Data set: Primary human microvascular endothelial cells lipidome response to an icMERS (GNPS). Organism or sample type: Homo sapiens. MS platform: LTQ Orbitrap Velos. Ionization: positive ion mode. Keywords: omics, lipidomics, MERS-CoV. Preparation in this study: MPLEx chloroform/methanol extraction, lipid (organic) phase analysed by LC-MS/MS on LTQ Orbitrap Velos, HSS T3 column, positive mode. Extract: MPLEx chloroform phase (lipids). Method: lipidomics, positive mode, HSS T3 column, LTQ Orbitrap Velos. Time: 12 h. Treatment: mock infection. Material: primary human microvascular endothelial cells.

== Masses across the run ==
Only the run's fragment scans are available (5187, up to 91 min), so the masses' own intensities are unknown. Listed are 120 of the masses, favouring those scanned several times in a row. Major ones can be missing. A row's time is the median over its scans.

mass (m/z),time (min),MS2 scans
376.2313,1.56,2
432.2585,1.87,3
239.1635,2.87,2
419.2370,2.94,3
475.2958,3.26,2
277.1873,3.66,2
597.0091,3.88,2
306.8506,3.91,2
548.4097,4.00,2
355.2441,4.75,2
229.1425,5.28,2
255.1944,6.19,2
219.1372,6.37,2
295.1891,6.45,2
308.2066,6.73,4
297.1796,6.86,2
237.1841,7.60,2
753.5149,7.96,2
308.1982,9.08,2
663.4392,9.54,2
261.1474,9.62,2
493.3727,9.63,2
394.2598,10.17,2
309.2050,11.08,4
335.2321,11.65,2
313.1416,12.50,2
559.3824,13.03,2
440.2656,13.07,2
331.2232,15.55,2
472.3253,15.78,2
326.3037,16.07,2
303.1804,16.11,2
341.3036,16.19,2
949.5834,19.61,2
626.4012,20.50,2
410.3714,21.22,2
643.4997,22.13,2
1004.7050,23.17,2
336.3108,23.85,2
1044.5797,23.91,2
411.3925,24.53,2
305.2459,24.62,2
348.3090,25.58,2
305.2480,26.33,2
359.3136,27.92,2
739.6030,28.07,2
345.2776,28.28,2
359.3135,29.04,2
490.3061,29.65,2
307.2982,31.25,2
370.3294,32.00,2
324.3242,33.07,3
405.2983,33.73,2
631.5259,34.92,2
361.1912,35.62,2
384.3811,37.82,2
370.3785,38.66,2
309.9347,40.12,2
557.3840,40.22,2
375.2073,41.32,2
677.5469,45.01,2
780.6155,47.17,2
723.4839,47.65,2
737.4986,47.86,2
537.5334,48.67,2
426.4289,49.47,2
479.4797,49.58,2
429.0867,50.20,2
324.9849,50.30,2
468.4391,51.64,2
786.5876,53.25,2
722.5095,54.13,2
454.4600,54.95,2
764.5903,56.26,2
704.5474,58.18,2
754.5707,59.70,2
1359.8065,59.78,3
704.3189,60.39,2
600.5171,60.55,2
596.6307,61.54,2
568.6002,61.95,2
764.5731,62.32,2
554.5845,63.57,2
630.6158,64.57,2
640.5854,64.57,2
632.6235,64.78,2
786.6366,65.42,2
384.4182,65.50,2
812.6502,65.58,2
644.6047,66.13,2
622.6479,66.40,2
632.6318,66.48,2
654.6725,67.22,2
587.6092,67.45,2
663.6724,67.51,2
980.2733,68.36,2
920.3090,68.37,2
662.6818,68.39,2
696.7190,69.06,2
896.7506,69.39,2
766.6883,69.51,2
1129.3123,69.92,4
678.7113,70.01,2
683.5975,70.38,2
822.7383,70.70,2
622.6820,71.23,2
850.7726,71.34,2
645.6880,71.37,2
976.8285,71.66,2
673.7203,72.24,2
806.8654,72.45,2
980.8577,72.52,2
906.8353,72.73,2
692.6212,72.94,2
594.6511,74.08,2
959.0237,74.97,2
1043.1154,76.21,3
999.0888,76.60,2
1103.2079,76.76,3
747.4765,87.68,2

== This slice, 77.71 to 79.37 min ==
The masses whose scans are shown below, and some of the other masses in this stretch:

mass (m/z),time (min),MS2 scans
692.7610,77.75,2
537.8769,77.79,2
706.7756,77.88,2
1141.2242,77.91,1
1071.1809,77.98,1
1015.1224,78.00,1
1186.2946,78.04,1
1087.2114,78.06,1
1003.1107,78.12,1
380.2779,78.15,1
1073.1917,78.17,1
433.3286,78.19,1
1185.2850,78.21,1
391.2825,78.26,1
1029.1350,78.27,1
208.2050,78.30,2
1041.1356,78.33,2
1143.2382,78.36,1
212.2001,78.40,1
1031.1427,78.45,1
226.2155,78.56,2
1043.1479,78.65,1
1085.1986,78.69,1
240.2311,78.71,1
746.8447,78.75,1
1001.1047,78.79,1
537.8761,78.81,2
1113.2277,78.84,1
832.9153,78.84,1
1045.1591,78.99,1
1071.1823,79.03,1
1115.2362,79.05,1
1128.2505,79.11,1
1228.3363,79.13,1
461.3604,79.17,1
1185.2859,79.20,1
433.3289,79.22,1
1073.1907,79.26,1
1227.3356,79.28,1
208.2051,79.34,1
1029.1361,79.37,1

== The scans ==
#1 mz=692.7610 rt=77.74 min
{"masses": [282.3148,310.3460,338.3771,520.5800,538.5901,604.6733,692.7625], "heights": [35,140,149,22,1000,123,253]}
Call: Likely inorganic or metal-containing ion. This scan alone may not settle the call. Confidence 0.78.

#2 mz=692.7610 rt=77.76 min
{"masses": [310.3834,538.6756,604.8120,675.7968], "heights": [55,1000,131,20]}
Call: Likely inorganic or metal-containing ion. Confidence 0.65.

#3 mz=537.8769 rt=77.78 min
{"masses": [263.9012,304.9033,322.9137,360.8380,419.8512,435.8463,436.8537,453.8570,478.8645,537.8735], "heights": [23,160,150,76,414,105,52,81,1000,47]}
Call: Likely inorganic or metal-containing ion. Confidence 0.80.

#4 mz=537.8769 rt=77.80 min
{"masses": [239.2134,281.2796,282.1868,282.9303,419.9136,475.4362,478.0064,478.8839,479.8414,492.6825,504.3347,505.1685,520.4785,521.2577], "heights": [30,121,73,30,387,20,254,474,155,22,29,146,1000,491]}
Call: Likely inorganic or metal-containing ion. This scan alone may not settle the call. Confidence 0.78.

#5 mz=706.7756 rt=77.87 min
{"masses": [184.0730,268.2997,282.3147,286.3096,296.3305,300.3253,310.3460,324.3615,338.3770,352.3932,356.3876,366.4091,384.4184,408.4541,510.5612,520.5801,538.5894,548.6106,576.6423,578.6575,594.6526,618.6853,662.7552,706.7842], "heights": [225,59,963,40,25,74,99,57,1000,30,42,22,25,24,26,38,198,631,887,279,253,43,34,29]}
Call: Ion formula probably C48H100NO+. Confidence 0.67.
Annotated peaks: 706.7842 C48H100NO+ (precursor); 594.6526 C40H84NO+; 578.6575 C40H84N+; 576.6423 C40H82N+; 548.6106 C38H78N+; 538.5894 C36H76NO+; 356.3876 C23H50NO+; 338.3770 C23H48N+; 324.3615 C22H46N+; 310.3460 C21H44N+; 300.3253 C19H42NO+; 282.3147 C19H40N+; 268.2997 C18H38N+

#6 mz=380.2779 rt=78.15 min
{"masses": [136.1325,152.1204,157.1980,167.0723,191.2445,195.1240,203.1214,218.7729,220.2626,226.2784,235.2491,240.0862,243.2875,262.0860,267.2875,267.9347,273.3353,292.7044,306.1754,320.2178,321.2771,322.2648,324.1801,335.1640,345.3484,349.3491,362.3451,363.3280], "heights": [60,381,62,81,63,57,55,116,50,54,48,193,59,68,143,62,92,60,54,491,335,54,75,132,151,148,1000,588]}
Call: Ion formula probably C22H38NO4+. Much of the strong signal is not assigned to this ion.

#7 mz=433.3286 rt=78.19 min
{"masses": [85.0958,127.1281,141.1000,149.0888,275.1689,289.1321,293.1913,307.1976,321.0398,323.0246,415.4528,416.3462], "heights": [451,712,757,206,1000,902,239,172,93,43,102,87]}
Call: Ion formula probably C27H45O4+. This scan alone may not settle the call. Much of the strong signal is not assigned to this ion.

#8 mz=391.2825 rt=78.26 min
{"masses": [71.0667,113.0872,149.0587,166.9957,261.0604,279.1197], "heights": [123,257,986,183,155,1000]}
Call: Ion formula probably C24H39O4+. Much of the strong signal is not assigned to this ion.

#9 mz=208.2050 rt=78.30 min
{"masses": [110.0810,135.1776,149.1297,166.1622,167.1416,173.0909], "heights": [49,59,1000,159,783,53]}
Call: Ion formula probably C14H26N+. Much of the strong signal is not assigned to this ion.

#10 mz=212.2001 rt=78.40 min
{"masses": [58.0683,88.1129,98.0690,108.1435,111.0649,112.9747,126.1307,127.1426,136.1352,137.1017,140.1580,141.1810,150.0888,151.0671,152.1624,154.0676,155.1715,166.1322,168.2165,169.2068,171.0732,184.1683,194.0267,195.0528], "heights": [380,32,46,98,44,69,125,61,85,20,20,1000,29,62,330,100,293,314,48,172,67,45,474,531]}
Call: Ion formula probably C13H26NO+. This scan alone may not settle the call. Much of the strong signal is not assigned to this ion.

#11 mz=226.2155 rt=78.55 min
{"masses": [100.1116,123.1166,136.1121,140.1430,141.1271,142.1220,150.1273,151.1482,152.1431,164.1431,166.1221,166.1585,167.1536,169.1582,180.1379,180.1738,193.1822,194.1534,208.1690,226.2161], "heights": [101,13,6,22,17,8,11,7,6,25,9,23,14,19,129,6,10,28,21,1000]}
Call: Ion formula probably C14H28NO+. Confidence 0.51.
Annotated peaks: 226.2161 C14H28NO+ (precursor); 180.1738 C12H22N+ (C2H6O lost); 169.1582 C11H21O+ (C3H7N lost); 166.1585 C11H20N+ (C3H8O lost); 164.1431 C11H18N+; 152.1431 C10H18N+ (C4H10O lost); 151.1482 C11H19+ (C3H9NO lost); 142.1220 C8H16NO+ (C6H12 lost); 141.1271 C9H17O+ (C5H11N lost); 140.1430 C9H18N+ (C5H10O lost); 123.1166 C9H15+; 100.1116 C6H14N+

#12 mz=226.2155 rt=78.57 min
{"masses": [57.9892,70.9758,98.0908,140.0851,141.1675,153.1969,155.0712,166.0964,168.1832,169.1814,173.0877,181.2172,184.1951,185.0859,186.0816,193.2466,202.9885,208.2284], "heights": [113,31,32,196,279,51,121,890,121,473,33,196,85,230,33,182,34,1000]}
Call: Ion formula probably C14H28NO+. This scan alone may not settle the call. Much of the strong signal is not assigned to this ion.

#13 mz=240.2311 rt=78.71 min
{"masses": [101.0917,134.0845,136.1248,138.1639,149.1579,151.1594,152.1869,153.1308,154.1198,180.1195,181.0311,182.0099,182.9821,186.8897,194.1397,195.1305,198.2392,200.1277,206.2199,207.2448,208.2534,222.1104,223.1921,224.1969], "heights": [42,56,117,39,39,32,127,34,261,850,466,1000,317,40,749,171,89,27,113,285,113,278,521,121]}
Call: Ion formula probably C15H30NO+. Much of the strong signal is not assigned to this ion.

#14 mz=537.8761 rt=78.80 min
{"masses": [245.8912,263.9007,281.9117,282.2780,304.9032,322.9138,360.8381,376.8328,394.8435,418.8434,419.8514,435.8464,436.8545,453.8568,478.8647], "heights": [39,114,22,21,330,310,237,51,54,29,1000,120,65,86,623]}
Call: Likely inorganic or metal-containing ion. Confidence 0.80.

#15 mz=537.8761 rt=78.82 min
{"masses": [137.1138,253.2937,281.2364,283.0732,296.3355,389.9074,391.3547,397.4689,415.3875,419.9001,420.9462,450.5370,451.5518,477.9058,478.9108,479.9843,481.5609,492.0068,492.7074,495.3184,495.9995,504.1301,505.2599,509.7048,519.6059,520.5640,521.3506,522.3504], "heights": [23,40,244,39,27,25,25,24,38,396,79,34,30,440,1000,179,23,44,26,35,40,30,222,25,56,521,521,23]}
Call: Likely inorganic or metal-containing ion. This scan alone may not settle the call. Confidence 0.78.

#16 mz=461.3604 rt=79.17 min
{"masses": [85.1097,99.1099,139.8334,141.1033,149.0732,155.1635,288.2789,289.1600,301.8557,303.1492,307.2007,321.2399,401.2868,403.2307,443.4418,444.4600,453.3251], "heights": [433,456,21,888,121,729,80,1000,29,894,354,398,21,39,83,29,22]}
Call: Ion formula probably C29H49O4+. This ion alone may not settle the call. Much of the strong signal is not assigned to this ion.

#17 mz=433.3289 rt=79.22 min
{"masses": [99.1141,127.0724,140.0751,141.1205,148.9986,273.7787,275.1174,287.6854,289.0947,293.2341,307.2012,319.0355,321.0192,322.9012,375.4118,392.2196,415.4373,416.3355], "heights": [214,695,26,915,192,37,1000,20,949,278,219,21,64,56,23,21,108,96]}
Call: Ion formula probably C27H45O4+. This scan alone may not settle the call. Much of the strong signal is not assigned to this ion.

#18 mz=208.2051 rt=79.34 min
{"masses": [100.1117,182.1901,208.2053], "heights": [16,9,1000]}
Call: Ion formula C14H26N+; adduct and structure open. Confidence 0.98.
Annotated peaks: 208.2053 C14H26N+ (precursor); 182.1901 C12H24N+ (C2H2 lost); 100.1117 C6H14N+

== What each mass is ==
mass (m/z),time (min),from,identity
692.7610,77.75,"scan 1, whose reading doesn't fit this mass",no label
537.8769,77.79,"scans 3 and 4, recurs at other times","probably an inorganic or metal-containing ion (perhaps background, or a peak's tail)"
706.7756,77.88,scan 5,tentatively C48H100NO+
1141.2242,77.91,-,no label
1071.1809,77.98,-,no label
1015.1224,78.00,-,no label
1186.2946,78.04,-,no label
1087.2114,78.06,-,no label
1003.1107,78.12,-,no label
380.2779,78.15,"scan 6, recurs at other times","tentatively C22H38NO4+ (the spectrum may be mixed) (perhaps background, or a peak's tail)"
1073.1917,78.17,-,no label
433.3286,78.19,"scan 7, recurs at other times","tentatively C27H45O4+ (the spectrum may be mixed) (perhaps background, or a peak's tail)"
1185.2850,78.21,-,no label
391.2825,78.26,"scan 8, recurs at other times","tentatively C24H39O4+ (the spectrum may be mixed) (perhaps background, or a peak's tail)"
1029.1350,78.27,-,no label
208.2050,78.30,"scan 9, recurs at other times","tentatively C14H26N+ (the spectrum may be mixed) (perhaps background, or a peak's tail)"
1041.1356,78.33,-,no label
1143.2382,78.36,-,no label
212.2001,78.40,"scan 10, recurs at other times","tentatively C13H26NO+ (the spectrum may be mixed) (perhaps background, or a peak's tail)"
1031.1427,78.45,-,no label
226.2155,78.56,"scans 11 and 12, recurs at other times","tentatively C14H28NO+ (perhaps background, or a peak's tail)"
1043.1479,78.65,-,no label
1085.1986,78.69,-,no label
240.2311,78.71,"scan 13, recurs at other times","tentatively C15H30NO+ (the spectrum may be mixed) (perhaps background, or a peak's tail)"
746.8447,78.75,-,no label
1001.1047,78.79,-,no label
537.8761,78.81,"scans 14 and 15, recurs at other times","probably an inorganic or metal-containing ion (perhaps background, or a peak's tail)"
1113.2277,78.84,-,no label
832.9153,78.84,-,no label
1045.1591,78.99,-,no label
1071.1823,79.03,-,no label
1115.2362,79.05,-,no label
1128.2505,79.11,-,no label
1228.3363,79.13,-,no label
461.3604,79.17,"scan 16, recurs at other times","tentatively C29H49O4+ (the spectrum may be mixed) (perhaps background, or a peak's tail)"
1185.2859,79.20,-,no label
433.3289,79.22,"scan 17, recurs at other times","tentatively C27H45O4+ (the spectrum may be mixed) (perhaps background, or a peak's tail)"
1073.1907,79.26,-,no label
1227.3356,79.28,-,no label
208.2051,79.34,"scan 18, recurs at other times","C14H26N+ (perhaps background, or a peak's tail)"
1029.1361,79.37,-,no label